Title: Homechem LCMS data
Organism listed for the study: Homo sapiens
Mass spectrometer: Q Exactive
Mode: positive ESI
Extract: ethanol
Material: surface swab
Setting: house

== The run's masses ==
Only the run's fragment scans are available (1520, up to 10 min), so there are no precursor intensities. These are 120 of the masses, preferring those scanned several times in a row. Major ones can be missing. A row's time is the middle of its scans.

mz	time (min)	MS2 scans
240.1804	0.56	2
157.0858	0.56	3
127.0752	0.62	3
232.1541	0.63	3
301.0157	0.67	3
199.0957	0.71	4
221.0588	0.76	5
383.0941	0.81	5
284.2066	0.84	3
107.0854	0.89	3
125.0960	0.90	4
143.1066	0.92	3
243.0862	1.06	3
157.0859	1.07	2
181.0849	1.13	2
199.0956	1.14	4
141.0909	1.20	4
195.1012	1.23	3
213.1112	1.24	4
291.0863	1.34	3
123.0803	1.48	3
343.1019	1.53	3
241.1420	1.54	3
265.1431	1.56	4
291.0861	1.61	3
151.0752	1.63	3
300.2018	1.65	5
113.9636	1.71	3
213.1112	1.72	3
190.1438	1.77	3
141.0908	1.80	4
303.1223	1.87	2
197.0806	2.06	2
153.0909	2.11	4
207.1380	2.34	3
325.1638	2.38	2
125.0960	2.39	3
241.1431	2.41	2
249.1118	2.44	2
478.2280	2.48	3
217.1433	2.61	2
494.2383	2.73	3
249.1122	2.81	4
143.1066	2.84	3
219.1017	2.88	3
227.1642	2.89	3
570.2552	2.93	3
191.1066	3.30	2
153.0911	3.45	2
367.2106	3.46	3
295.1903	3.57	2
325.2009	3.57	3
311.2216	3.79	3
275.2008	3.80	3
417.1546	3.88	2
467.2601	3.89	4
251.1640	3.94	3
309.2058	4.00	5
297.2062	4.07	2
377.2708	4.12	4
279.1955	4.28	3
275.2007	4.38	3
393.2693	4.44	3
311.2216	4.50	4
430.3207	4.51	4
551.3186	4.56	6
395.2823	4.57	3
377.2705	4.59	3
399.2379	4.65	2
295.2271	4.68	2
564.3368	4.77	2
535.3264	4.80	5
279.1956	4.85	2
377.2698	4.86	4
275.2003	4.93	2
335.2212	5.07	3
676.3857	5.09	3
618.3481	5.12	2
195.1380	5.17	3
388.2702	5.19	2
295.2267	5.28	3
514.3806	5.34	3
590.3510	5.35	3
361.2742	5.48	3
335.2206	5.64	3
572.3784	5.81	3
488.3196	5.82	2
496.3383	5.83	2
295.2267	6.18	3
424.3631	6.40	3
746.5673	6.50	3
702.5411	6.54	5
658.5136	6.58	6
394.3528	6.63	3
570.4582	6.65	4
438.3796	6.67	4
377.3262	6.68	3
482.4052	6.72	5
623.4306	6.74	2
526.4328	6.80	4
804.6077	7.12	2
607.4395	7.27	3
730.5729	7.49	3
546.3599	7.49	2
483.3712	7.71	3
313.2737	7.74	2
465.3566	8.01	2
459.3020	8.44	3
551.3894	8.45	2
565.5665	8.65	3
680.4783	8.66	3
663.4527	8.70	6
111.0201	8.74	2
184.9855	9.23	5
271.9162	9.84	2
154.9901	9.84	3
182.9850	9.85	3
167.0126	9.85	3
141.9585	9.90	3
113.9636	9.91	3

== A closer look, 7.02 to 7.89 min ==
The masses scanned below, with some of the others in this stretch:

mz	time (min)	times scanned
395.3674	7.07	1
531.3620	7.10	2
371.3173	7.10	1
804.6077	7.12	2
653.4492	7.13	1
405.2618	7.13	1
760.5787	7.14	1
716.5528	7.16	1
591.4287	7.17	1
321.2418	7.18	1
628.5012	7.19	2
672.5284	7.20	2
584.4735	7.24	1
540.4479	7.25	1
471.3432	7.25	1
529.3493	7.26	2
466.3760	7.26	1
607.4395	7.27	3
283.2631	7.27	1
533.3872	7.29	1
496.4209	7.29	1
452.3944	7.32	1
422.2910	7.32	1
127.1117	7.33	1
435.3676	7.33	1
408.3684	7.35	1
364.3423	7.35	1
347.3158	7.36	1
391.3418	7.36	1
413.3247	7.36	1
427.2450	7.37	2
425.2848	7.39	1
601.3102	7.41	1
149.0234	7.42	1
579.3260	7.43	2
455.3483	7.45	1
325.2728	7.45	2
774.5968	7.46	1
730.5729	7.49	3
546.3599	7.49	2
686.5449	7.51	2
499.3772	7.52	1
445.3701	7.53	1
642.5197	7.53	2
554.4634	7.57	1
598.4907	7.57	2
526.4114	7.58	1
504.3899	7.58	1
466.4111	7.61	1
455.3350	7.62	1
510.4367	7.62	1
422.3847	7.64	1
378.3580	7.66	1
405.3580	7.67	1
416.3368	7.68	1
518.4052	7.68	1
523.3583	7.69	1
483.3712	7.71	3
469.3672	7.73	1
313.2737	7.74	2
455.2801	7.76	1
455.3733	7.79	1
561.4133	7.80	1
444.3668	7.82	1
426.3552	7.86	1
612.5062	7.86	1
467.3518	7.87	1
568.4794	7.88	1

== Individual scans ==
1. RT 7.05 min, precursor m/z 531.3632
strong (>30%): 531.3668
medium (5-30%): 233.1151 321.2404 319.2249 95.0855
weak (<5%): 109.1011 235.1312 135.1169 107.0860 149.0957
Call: Ion formula probably C30H52NaO6+. This scan alone may not settle the call. Confidence 0.65.
Peaks: 531.3668 C30H52NaO6+ precursor | 321.2404 C18H34NaO3+ | 319.2249 C18H32NaO3+ | 235.1312 C12H20NaO3+ | 233.1151 C12H18NaO3+ | 149.0957 C10H13O+ | 135.1169 C10H15+ | 109.1011 C8H13+ | 107.0860 C8H11+ | 95.0855 C7H11+

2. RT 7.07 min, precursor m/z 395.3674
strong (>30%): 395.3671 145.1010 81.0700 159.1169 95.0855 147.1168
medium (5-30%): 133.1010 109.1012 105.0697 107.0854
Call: Ion C29H47+, likely [M+H-2H2O]+ of C29H50O2; structure open. Confidence 0.85.
Peaks: 395.3671 C29H47+ precursor | 159.1169 C12H15+ | 147.1168 C11H15+ | 145.1010 C11H13+ | 133.1010 C10H13+ | 109.1012 C8H13+ | 107.0854 C8H11+ | 105.0697 C8H9+ | 95.0855 C7H11+ | 81.0700 C6H9+

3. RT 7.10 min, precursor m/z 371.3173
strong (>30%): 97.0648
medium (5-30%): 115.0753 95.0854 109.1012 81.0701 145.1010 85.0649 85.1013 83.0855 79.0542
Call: Ion formula probably C22H43O4+. This ion alone may not settle the call. Confidence 0.86.
Peaks: 145.1010 C11H13+ | 115.0753 C6H11O2+ | 109.1012 C8H13+ | 97.0648 C6H9O+ | 95.0854 C7H11+ | 85.1013 C6H13+ | 85.0649 C5H9O+ | 83.0855 C6H11+ | 81.0701 C6H9+ | 79.0542 C6H7+

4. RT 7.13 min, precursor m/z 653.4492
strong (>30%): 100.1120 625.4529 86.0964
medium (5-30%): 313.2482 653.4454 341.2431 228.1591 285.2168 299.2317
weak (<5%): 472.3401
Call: Tentatively Sporidesmolide II, CCC(C)C1N=C(O)C(C(C)C)OC(=O)C(CC(C)C)N(C)C(=O)C(C(C)C)N=C(O)C(C(C)C)OC(=O)C(CC(C)C)N=C1O or a related isomer (C34H60N4O8, [M+H]+). Confidence 0.62. Likely class: Peptidomimetics.
Peaks: 653.4454 C34H61N4O8+ precursor | 625.4529 C33H61N4O7+ | 341.2431 C18H33N2O4+ | 313.2482 C17H33N2O3+ | 299.2317 C16H31N2O3+ | 285.2168 C15H29N2O3+ | 228.1591 C12H22NO3+ | 100.1120 C6H14N+ | 86.0964 C5H12N+

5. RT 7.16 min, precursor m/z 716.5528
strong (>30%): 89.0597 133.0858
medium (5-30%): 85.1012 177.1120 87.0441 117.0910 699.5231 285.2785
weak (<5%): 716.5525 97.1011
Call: Tentatively CCCCCCCCCCCCCCOCCOCCOCCOCCOCCOCCOCCOCCOCCOCCOCCO or a related isomer (C36H74O12, [M+NH4]+). Confidence 0.69.
Peaks: 716.5525 C36H78NO12+ precursor | 699.5231 C36H75O12+ | 285.2785 C18H37O2+ | 177.1120 C8H17O4+ | 133.0858 C6H13O3+ | 117.0910 C6H13O2+ | 97.1011 C7H13+ | 89.0597 C4H9O2+ | 87.0441 C4H7O2+ | 85.1012 C6H13+

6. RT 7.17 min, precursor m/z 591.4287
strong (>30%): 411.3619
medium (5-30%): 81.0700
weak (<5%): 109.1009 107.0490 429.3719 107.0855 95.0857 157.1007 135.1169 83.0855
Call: Tentatively CCC(CCC(C)C1CCC2C3C(=O)C=C4CC(OC5OC(CO)C(O)C(O)C5O)CCC4(C)C3CCC12C)C(C)C or a related isomer (C35H58O7, [M+H]+). Confidence 0.66.
Peaks: 411.3619 C29H47O+ | 81.0700 C6H9+

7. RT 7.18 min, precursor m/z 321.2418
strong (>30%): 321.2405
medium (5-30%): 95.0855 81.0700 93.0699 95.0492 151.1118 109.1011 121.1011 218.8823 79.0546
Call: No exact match. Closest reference: FA 18:2;O methyl ester ([M+H-H2O]+ 293.2475), shifted by +27.9949 (+CO). Ion formula C20H33O3+. The scaffold is a hypothesis.
Peaks: 321.2405 C20H33O3+ precursor | 151.1118 C10H15O+ | 109.1011 C8H13+ | 95.0855 C7H11+ | 95.0492 C6H7O+ | 93.0699 C7H9+ | 81.0700 C6H9+ | 79.0546 C6H7+

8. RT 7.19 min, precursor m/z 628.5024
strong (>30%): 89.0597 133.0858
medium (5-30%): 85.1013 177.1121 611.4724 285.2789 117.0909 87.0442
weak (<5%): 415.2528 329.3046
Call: Tentatively CCCCCCCCCCCCCCOCCOCCOCCOCCOCCOCCOCCOCCOCCO or a related isomer (C32H66O10, [M+NH4]+). Confidence 0.52.
Peaks: 611.4724 C32H67O10+ | 415.2528 C18H39O10+ | 329.3046 C20H41O3+ | 285.2789 C18H37O2+ | 177.1121 C8H17O4+ | 133.0858 C6H13O3+ | 117.0909 C6H13O2+ | 89.0597 C4H9O2+ | 87.0442 C4H7O2+ | 85.1013 C6H13+

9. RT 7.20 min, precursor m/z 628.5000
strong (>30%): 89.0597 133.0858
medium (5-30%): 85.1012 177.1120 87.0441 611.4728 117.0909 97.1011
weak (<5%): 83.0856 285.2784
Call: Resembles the [M+NH4]+ spectrum of Polidocanol (CCCCCCCCCCCCOCCOCCOCCOCCOCCOCCOCCOCCOCCO, m/z 600.4681); the precursor differs by +C2H4. Likely C32H66O10, observed as [M+NH4]+. Likely change: C2H4 more (chain two carbons longer, or two methyls). The link is tentative.
Peaks: 611.4728 C32H67O10+ | 285.2784 C18H37O2+ | 177.1120 C8H17O4+ | 133.0858 C6H13O3+ | 117.0909 C6H13O2+ | 97.1011 C7H13+ | 89.0597 C4H9O2+ | 87.0441 C4H7O2+ | 85.1012 C6H13+ | 83.0856 C6H11+

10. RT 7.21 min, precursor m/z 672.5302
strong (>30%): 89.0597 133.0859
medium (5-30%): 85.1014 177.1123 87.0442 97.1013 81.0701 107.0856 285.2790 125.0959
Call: Ion C34H74NO11+, likely [M+NH4]+ of C34H70O11; structure open. Confidence 0.96. Likely class: Organooxygen compounds.
Candidates for C34H70O11 [M+NH4]+, with the chance of each: 0.50 CCCCCCCCCCCCCCOCCOCCOCCOCCOCCOCCOCCOCCOCCOCCO | 0.50 not listed
Peaks: 285.2790 C18H37O2+ | 177.1123 C8H17O4+ | 133.0859 C6H13O3+ | 107.0856 C8H11+ | 97.1013 C7H13+ | 89.0597 C4H9O2+ | 87.0442 C4H7O2+ | 85.1014 C6H13+ | 81.0701 C6H9+

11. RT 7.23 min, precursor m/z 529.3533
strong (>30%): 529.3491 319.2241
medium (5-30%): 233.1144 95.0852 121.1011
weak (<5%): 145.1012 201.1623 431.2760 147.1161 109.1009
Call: Small ions: 95.0852 C7H11+. No confident formula. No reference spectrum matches.

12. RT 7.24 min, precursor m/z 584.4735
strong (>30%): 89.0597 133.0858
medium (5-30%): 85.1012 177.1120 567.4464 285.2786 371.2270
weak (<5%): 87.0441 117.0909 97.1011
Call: Tentatively CCCCCCCCCCCCCCOCCOCCOCCOCCOCCOCCOCCOCCO or a related isomer (C30H62O9, [M+NH4]+). Confidence 0.65. Likely class: Organooxygen compounds.
Peaks: 567.4464 C30H63O9+ | 371.2270 C16H35O9+ | 285.2786 C18H37O2+ | 177.1120 C8H17O4+ | 133.0858 C6H13O3+ | 117.0909 C6H13O2+ | 89.0597 C4H9O2+ | 87.0441 C4H7O2+ | 85.1012 C6H13+

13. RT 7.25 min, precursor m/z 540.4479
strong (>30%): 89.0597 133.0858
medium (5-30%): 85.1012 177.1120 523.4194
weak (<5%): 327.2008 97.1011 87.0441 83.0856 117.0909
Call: Tentatively CCCCCCCCCCCCCCOCCOCCOCCOCCOCCOCCOCCO or a related isomer (C28H58O8, [M+NH4]+). Confidence 0.53.
Peaks: 523.4194 C28H59O8+ | 327.2008 C14H31O8+ | 97.1011 C7H13+ | 87.0441 C4H7O2+ | 85.1012 C6H13+ | 83.0856 C6H11+

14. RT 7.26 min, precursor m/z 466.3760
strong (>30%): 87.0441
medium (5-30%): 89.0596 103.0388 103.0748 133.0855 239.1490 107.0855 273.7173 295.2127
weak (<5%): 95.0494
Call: Ion C24H52NO7+, likely [M+NH4]+ of C24H48O7; structure open. Confidence 0.86.
Peaks: 295.2127 C14H31O6+ | 239.1490 C10H23O6+ | 107.0855 C8H11+ | 103.0748 C5H11O2+ | 103.0388 C4H7O3+ | 95.0494 C6H7O+ | 87.0441 C4H7O2+

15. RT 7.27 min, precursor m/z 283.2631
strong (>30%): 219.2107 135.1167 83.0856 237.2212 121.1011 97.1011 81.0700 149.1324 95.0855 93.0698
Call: Probably FA 16:1 ethyl ester, C18H34O2, as [M+H]+. Confidence 0.73.
Peaks: 237.2212 C16H29O+ | 219.2107 C16H27+ | 149.1324 C11H17+ | 135.1167 C10H15+ | 97.1011 C7H13+ | 95.0855 C7H11+ | 93.0698 C7H9+ | 83.0856 C6H11+ | 81.0700 C6H9+

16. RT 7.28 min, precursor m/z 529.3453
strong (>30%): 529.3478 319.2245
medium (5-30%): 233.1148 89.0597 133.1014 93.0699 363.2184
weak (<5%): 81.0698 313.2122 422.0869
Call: Small ions: 133.1014 C10H13+, 93.0699 C7H9+, 89.0597 C4H9O2+, 81.0698 C6H9+. No confident formula. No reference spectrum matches.

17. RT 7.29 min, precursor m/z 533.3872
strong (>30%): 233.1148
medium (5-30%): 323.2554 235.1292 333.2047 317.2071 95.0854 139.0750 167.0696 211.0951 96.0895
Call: Ion formula probably C28H54NO8+. The selected precursor is its M+1 isotope peak.

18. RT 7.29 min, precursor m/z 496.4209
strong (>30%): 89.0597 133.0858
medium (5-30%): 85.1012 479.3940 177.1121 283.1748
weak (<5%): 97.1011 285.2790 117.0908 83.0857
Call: Tentatively 3,6,9,12,15,18-Hexaoxadotriacontan-1-ol, CCCCCCCCCCCCCCOCCOCCOCCOCCOCCOCCO or a related isomer (C26H54O7, [M+NH4]+). Confidence 0.59.
Peaks: 479.3940 C26H55O7+ | 283.1748 C12H27O7+ | 97.1011 C7H13+ | 85.1012 C6H13+

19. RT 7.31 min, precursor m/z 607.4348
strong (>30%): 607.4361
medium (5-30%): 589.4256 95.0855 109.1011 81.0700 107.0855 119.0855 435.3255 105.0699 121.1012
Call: Composition C39H59O5+; not identified further. This scan alone may not settle the call. Confidence 0.96.
Peaks: 607.4361 C39H59O5+ precursor | 589.4256 C39H57O4+ | 435.3255 C30H43O2+ | 119.0855 C9H11+ | 109.1011 C8H13+ | 107.0855 C8H11+ | 105.0699 C8H9+ | 95.0855 C7H11+ | 81.0700 C6H9+

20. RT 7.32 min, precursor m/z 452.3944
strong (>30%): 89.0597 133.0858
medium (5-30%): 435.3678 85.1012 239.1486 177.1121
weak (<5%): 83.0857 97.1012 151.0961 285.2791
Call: Tentatively CCCCCCCCCCCCCCOCCOCCOCCOCCOCCO or a related isomer (C24H50O6, [M+NH4]+). Confidence 0.54.
Peaks: 435.3678 C24H51O6+ | 239.1486 C10H23O6+ | 85.1012 C6H13+ | 83.0857 C6H11+

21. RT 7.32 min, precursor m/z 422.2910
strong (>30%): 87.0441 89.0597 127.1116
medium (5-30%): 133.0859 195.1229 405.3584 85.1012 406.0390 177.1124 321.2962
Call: Ion formula probably C24H40NO5+. This ion alone may not settle the call. Confidence 0.74.
Peaks: 195.1229 C8H19O5+ | 127.1116 C8H15O+ | 87.0441 C4H7O2+ | 85.1012 C6H13+

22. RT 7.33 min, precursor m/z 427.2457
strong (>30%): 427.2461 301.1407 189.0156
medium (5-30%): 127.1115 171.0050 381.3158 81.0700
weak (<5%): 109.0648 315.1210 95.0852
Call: Ion C24H36NaO5+, likely [M+Na]+ of C24H36O5; structure open. Confidence 0.84. Likely class: Benzene and substituted derivatives.
Candidates for C24H36O5 [M+Na]+, with the chance of each: 0.11 2-O-octanoyl 1-O-octyl benzene-1,2-dicarboxylate, CCCCCCCCOC(=O)c1ccccc1C(=O)OC(=O)CCCCCCC | 0.06 CCCCC(CC)COC(=O)c1ccccc1C(=O)OCC(CC)CCC(C)=O (in silico) | 0.83 not listed
Peaks: 427.2461 C24H36NaO5+ precursor | 315.1210 C16H20NaO5+ | 301.1407 C16H22NaO4+ | 189.0156 C8H6NaO4+ | 127.1115 C8H15O+ | 109.0648 C7H9O+ | 95.0852 C7H11+ | 81.0700 C6H9+

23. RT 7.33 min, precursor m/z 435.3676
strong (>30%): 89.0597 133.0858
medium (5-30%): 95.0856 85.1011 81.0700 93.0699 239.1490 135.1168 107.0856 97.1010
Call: Appears at about the same time as scan 20, and the two masses fit one molecule, C24H50O6, as [M+NH4]+ there and [M+H]+ here. Tentatively CCCCCCCCCCCCCCOCCOCCOCCOCCOCCO or a related isomer (C24H50O6, [M+H]+). Confidence 0.51.
Peaks: 239.1490 C10H23O6+ | 135.1168 C10H15+ | 107.0856 C8H11+ | 97.1010 C7H13+ | 95.0856 C7H11+ | 93.0699 C7H9+ | 85.1011 C6H13+ | 81.0700 C6H9+

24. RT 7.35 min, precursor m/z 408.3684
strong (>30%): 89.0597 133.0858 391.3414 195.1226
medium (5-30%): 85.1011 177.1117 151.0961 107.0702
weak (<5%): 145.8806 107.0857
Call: Tentatively 2-[2-[2-(2-tetradecoxyethoxy)ethoxy]ethoxy]ethanol, CCCCCCCCCCCCCCOCCOCCOCCOCCO or a related isomer (C22H46O5, [M+NH4]+). Confidence 0.68. Likely class: Organooxygen compounds.
Peaks: 391.3414 C22H47O5+ | 195.1226 C8H19O5+ | 151.0961 C6H15O4+ | 107.0702 C4H11O3+ | 85.1011 C6H13+

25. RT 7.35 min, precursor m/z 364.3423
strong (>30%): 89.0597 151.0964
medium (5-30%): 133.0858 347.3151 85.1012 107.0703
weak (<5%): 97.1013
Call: Tentatively 2-[2-(2-tetradecoxyethoxy)ethoxy]ethanol, CCCCCCCCCCCCCCOCCOCCOCCO or a related isomer (C20H42O4, [M+NH4]+). Confidence 0.61.
Peaks: 347.3151 C20H43O4+ | 151.0964 C6H15O4+ | 107.0703 C4H11O3+ | 85.1012 C6H13+

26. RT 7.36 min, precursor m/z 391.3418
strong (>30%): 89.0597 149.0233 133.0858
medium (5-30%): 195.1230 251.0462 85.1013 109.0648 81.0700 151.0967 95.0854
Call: Comes out with scan 24, and the two masses fit one molecule, C22H46O5, as [M+NH4]+ there and [M+H]+ here. Tentatively 2-[2-[2-(2-tetradecoxyethoxy)ethoxy]ethoxy]ethanol, CCCCCCCCCCCCCCOCCOCCOCCOCCO or a related isomer (C22H46O5, [M+H]+). Confidence 0.67.
Peaks: 195.1230 C8H19O5+ | 151.0967 C6H15O4+ | 109.0648 C7H9O+ | 95.0854 C7H11+ | 85.1013 C6H13+ | 81.0700 C6H9+

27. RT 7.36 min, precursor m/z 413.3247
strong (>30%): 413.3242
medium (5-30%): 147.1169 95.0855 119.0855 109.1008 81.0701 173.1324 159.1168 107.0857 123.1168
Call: Elutes with scan 24, and the two masses fit one molecule, C22H46O5, as [M+NH4]+ there and [M+Na]+ here. Tentatively 2-[2-[2-(2-tetradecoxyethoxy)ethoxy]ethoxy]ethanol, CCCCCCCCCCCCCCOCCOCCOCCOCCO or a related isomer (C22H46O5, [M+Na]+). This ion alone may not settle the call. Confidence 0.63.
Peaks: 413.3242 C22H46NaO5+ precursor | 173.1324 C13H17+ | 159.1168 C12H15+ | 147.1169 C11H15+ | 123.1168 C9H15+ | 119.0855 C9H11+ | 109.1008 C8H13+ | 107.0857 C8H11+ | 95.0855 C7H11+ | 81.0701 C6H9+

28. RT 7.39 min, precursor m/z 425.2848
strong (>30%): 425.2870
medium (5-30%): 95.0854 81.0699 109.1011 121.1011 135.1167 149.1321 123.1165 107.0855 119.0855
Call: Ranked ion formulas (unconfirmed): C31H37O+, score 0.79. Under C31H37O+: assigned ions: 149.1321 C11H17+, 135.1167 C10H15+, 123.1165 C9H15+, 119.0855 C9H11+, 109.1011 C8H13+, 107.0855 C8H11+, 95.0854 C7H11+, 81.0699 C6H9+. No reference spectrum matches.

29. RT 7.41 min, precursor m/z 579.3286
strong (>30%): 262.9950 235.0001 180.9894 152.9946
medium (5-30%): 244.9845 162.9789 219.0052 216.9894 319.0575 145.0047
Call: Ion formula probably C28H52O10P+. Confidence 0.67.
Peaks: 262.9950 C8H8O8P+ | 244.9845 C8H6O7P+ | 235.0001 C7H8O7P+ | 219.0052 C7H8O6P+ | 216.9894 C7H6O6P+ | 180.9894 C4H6O6P+ | 162.9789 C4H4O5P+ | 152.9946 C3H6O5P+ | 145.0047 C5H6O3P+

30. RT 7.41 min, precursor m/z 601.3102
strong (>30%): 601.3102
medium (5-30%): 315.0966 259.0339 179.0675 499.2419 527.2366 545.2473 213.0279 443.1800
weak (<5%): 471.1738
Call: Ion C28H51NaO10P+, likely [M+Na]+ of C28H51O10P; structure open. This scan alone may not settle the call. Confidence 0.78.
Peaks: 601.3102 C28H51NaO10P+ precursor | 545.2473 C24H43NaO10P+ | 527.2366 C24H41NaO9P+ | 499.2419 C23H41NaO8P+ | 471.1738 C20H33NaO9P+ | 443.1800 C19H33NaO8P+ | 315.0966 C12H21NaO6P+ | 259.0339 C8H13NaO6P+ | 213.0279 C7H11NaO4P+ | 179.0675 C8H12NaO3+

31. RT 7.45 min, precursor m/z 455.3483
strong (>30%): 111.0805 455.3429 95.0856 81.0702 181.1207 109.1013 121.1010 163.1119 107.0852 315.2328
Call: Small ions: 163.1119 C11H15O+, 111.0805 C7H11O+, 109.1013 C8H13+, 107.0852 C8H11+, 95.0856 C7H11+, 81.0702 C6H9+. Ranked ion formulas (unconfirmed): C25H47N2O5+, score 0.46. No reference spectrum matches.

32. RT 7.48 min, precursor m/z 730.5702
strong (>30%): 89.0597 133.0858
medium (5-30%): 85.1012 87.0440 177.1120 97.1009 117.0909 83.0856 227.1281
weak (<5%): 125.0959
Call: Tentatively CCCCCCCCCCCCCCCOCCOCCOCCOCCOCCOCCOCCOCCOCCOCCOCCO or a related isomer (C37H76O12, [M+NH4]+). Confidence 0.52.
Candidates for C37H76O12 [M+NH4]+, with the chance of each: 0.41 CCCCCCCCCCCCCCCOCCOCCOCCOCCOCCOCCOCCOCCOCCOCCOCCO | 0.59 not listed
Peaks: 227.1281 C12H19O4+ | 177.1120 C8H17O4+ | 133.0858 C6H13O3+ | 117.0909 C6H13O2+ | 97.1009 C7H13+ | 89.0597 C4H9O2+ | 87.0440 C4H7O2+ | 85.1012 C6H13+ | 83.0856 C6H11+

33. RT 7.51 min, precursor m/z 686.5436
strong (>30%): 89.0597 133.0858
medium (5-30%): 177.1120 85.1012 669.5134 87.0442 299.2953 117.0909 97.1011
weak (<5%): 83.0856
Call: Tentatively CCCCCCCCCCCCCCCOCCOCCOCCOCCOCCOCCOCCOCCOCCOCCO or a related isomer (C35H72O11, [M+NH4]+). Confidence 0.52. Likely class: Organooxygen compounds.
Candidates for C35H72O11 [M+NH4]+, with the chance of each: 0.40 CCCCCCCCCCCCCCCOCCOCCOCCOCCOCCOCCOCCOCCOCCOCCO | 0.60 not listed
Peaks: 669.5134 C35H73O11+ | 299.2953 C19H39O2+ | 177.1120 C8H17O4+ | 133.0858 C6H13O3+ | 117.0909 C6H13O2+ | 97.1011 C7H13+ | 89.0597 C4H9O2+ | 87.0442 C4H7O2+ | 85.1012 C6H13+ | 83.0856 C6H11+

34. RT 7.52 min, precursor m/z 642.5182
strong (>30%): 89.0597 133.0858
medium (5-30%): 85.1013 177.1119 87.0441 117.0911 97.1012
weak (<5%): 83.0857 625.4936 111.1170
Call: Tentatively CCCCCCCCCCCCCCCOCCOCCOCCOCCOCCOCCOCCOCCOCCO or a related isomer (C33H68O10, [M+NH4]+). Confidence 0.51.
Peaks: 177.1119 C8H17O4+ | 133.0858 C6H13O3+ | 117.0911 C6H13O2+ | 97.1012 C7H13+ | 89.0597 C4H9O2+ | 87.0441 C4H7O2+ | 85.1013 C6H13+ | 83.0857 C6H11+

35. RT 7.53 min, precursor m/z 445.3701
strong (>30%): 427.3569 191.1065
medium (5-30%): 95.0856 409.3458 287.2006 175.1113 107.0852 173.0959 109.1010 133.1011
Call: Ion C29H49O3+, likely [M+H]+ of C29H48O3; structure open. Confidence 0.89.
Peaks: 427.3569 C29H47O2+ | 409.3458 C29H45O+ | 287.2006 C19H27O2+ | 191.1065 C12H15O2+ | 175.1113 C12H15O+ | 173.0959 C12H13O+ | 133.1011 C10H13+ | 109.1010 C8H13+ | 107.0852 C8H11+ | 95.0856 C7H11+

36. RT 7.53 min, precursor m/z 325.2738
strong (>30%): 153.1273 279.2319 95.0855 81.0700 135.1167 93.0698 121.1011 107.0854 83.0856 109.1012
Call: Ion C20H37O3+, likely [M+H]+ of C20H36O3; structure open. Confidence 0.99. Likely class: Fatty Acyls.
Peaks: 279.2319 C18H31O2+ | 153.1273 C10H17O+ | 135.1167 C10H15+ | 109.1012 C8H13+ | 107.0854 C8H11+ | 95.0855 C7H11+ | 93.0698 C7H9+ | 83.0856 C6H11+ | 81.0700 C6H9+

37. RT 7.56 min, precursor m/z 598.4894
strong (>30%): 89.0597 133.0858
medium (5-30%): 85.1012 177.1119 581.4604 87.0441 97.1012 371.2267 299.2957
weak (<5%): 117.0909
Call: Tentatively CCCCCCCCCCCCCCCOCCOCCOCCOCCOCCOCCOCCOCCO or a related isomer (C31H64O9, [M+NH4]+). Confidence 0.68.
Peaks: 581.4604 C31H65O9+ | 371.2267 C16H35O9+ | 299.2957 C19H39O2+ | 117.0909 C6H13O2+ | 97.1012 C7H13+ | 87.0441 C4H7O2+ | 85.1012 C6H13+

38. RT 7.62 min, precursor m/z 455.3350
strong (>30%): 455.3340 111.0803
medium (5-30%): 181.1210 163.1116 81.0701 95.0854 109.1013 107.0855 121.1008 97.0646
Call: Ion C24H48NaO6+, likely [M+Na]+ of C24H48O6; structure open. This ion alone may not settle the call. Confidence 0.83.
Peaks: 455.3340 C24H48NaO6+ precursor | 163.1116 C11H15O+ | 111.0803 C7H11O+ | 109.1013 C8H13+ | 107.0855 C8H11+ | 97.0646 C6H9O+ | 95.0854 C7H11+ | 81.0701 C6H9+

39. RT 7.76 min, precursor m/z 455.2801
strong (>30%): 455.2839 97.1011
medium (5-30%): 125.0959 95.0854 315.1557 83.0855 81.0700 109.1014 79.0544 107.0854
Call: Ranked ion formulas (unconfirmed): C28H39O5+, score 0.67. Under C28H39O5+: fragment formulas: 109.1014 C8H13+, 107.0854 C8H11+, 97.1011 C7H13+, 95.0854 C7H11+, 83.0855 C6H11+, 81.0700 C6H9+, 79.0544 C6H7+. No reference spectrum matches.

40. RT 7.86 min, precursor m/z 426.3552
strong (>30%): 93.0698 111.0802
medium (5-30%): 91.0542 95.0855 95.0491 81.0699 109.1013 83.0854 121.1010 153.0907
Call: Small ions: 109.1013 C8H13+, 95.0855 C7H11+, 95.0491 C6H7O+, 93.0698 C7H9+, 91.0542 C7H7+, 83.0854 C6H11+, 81.0699 C6H9+. No confident formula. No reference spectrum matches.

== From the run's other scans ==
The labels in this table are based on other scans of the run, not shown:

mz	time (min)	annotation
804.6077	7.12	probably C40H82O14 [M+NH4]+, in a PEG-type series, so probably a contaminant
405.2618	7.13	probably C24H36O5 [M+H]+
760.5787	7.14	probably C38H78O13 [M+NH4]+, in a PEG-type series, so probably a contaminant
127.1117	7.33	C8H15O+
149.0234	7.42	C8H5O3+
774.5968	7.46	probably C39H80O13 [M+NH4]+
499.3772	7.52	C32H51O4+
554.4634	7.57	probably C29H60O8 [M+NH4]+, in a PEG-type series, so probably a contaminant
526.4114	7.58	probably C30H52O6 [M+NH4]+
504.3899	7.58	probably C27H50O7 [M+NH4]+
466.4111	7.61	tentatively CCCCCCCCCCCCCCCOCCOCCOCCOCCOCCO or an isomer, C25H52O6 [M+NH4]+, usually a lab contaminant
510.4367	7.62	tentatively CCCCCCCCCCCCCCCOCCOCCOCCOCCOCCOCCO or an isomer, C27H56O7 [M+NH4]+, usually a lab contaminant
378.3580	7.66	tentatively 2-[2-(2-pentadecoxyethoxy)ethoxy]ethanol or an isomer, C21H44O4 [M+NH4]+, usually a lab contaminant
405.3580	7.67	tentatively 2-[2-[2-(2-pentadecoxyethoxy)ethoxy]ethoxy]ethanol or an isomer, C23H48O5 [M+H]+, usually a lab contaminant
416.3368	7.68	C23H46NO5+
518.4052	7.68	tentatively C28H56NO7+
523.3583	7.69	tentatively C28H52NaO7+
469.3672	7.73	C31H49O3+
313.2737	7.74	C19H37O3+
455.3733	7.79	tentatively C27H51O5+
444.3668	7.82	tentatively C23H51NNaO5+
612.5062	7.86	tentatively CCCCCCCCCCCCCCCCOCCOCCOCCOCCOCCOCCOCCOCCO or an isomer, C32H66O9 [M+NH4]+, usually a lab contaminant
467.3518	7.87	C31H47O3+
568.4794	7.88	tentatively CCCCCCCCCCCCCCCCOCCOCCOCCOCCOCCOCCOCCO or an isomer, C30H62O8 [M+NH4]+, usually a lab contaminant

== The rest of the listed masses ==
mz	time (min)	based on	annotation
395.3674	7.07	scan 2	probably C29H50O2 [M+H-2H2O]+
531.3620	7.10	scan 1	tentatively C30H52NaO6+
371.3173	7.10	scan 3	tentatively C22H43O4+
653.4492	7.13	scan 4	tentatively Sporidesmolide II or an isomer, C34H60N4O8 [M+H]+
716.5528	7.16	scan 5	tentatively CCCCCCCCCCCCCCOCCOCCOCCOCCOCCOCCOCCOCCOCCOCCOCCO or an isomer, C36H74O12 [M+NH4]+, usually a lab contaminant
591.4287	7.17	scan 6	tentatively CCC(CCC(C)C1CCC2C3C(=O)C=C4CC(OC5OC(CO)C(O)C(O)C5O)CCC4(C)C3CCC12C)C(C)C or an isomer, C35H58O7 [M+H]+
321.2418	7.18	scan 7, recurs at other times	C20H33O3+ (perhaps background, or a peak's tail)
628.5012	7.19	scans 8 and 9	tentatively CCCCCCCCCCCCCCOCCOCCOCCOCCOCCOCCOCCOCCOCCO or an isomer, C32H66O10 [M+NH4]+, usually a lab contaminant
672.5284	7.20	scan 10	probably C34H70O11 [M+NH4]+, in a PEG-type series, so probably a contaminant
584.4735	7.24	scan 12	tentatively CCCCCCCCCCCCCCOCCOCCOCCOCCOCCOCCOCCOCCO or an isomer, C30H62O9 [M+NH4]+, usually a lab contaminant
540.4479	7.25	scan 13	tentatively CCCCCCCCCCCCCCOCCOCCOCCOCCOCCOCCOCCO or an isomer, C28H58O8 [M+NH4]+, usually a lab contaminant
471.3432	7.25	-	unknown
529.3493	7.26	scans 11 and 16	unknown
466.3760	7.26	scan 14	probably C24H48O7 [M+NH4]+
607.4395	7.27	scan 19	probably C39H59O5+
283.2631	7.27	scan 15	likely FA 16:1 ethyl ester, C18H34O2 [M+H]+
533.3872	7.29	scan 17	perhaps an isotope peak of C28H54NO8+
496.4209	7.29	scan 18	tentatively 3,6,9,12,15,18-Hexaoxadotriacontan-1-ol or an isomer, C26H54O7 [M+NH4]+, usually a lab contaminant
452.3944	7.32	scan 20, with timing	probably [M+NH4]+ of the molecule that gives 435.3676 (tentatively CCCCCCCCCCCCCCOCCOCCOCCOCCOCCO or an isomer), usually a lab contaminant
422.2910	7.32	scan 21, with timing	probably [M+NH4]+ of the molecule that gives 427.2450 (C24H36O5)
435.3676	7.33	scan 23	tentatively CCCCCCCCCCCCCCOCCOCCOCCOCCOCCO or an isomer, C24H50O6 [M+H]+, usually a lab contaminant
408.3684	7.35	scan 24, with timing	probably [M+NH4]+ of the molecule that gives 391.3418 (C22H46O5), usually a lab contaminant
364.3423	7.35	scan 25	tentatively 2-[2-(2-tetradecoxyethoxy)ethoxy]ethanol or an isomer, C20H42O4 [M+NH4]+, usually a lab contaminant
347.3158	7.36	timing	probably [M+H]+ of the molecule that gives 364.3423 (tentatively 2-[2-(2-tetradecoxyethoxy)ethoxy]ethanol or an isomer), usually a lab contaminant
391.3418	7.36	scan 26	tentatively 2-[2-[2-(2-tetradecoxyethoxy)ethoxy]ethoxy]ethanol or an isomer, C22H46O5 [M+H]+, usually a lab contaminant
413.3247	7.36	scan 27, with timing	probably [M+Na]+ of the molecule that gives 391.3418 (C22H46O5), usually a lab contaminant
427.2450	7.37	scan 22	probably C24H36O5 [M+Na]+
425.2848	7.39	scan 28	unknown
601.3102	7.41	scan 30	probably C28H51O10P [M+Na]+
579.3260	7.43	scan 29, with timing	probably [M+H]+ of the molecule that gives 601.3102 (C28H51O10P)
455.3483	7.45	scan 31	unknown
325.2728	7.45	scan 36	probably C20H36O3 [M+H]+
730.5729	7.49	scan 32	tentatively CCCCCCCCCCCCCCCOCCOCCOCCOCCOCCOCCOCCOCCOCCOCCOCCO or an isomer, C37H76O12 [M+NH4]+, usually a lab contaminant
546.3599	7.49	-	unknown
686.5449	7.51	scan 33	tentatively CCCCCCCCCCCCCCCOCCOCCOCCOCCOCCOCCOCCOCCOCCOCCO or an isomer, C35H72O11 [M+NH4]+, usually a lab contaminant
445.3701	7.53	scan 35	probably C29H48O3 [M+H]+
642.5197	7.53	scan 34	tentatively CCCCCCCCCCCCCCCOCCOCCOCCOCCOCCOCCOCCOCCOCCO or an isomer, C33H68O10 [M+NH4]+, usually a lab contaminant
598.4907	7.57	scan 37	tentatively CCCCCCCCCCCCCCCOCCOCCOCCOCCOCCOCCOCCOCCO or an isomer, C31H64O9 [M+NH4]+, usually a lab contaminant
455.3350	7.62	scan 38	probably C24H48O6 [M+Na]+
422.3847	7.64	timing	probably [M+NH4]+ of the molecule that gives 405.3580 (C23H48O5), usually a lab contaminant
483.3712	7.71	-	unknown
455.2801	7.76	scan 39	unknown
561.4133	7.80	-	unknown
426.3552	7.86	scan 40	unknown

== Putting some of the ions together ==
- At 7.33 min, 2 masses probably come from one molecule, tentatively CCCCCCCCCCCCCCOCCOCCOCCOCCOCCO or an isomer (C24H50O6), usually a lab contaminant: 435.3676 [M+H]+ and 452.3944 [M+NH4]+.
- At 7.35 min, 2 masses probably come from one molecule, tentatively 2-[2-(2-tetradecoxyethoxy)ethoxy]ethanol or an isomer (C20H42O4), usually a lab contaminant: 364.3423 [M+NH4]+ and 347.3158 [M+H]+.
- At 7.36 min, 3 masses probably come from one molecule, tentatively 2-[2-[2-(2-tetradecoxyethoxy)ethoxy]ethoxy]ethanol or an isomer (C22H46O5), usually a lab contaminant: 391.3418 [M+H]+, 413.3247 [M+Na]+ and 408.3684 [M+NH4]+.
- At 7.37 min, 2 masses probably come from one molecule, C24H36O5: 427.2450 [M+Na]+ and 422.2910 [M+NH4]+.
- At 7.41 min, 2 masses probably come from one molecule, C28H51O10P: 601.3102 [M+Na]+ and 579.3260 [M+H]+.
- At 7.67 min, 2 masses probably come from one molecule, tentatively 2-[2-[2-(2-pentadecoxyethoxy)ethoxy]ethoxy]ethanol or an isomer (C23H48O5), usually a lab contaminant: 405.3580 [M+H]+ and 422.3847 [M+NH4]+.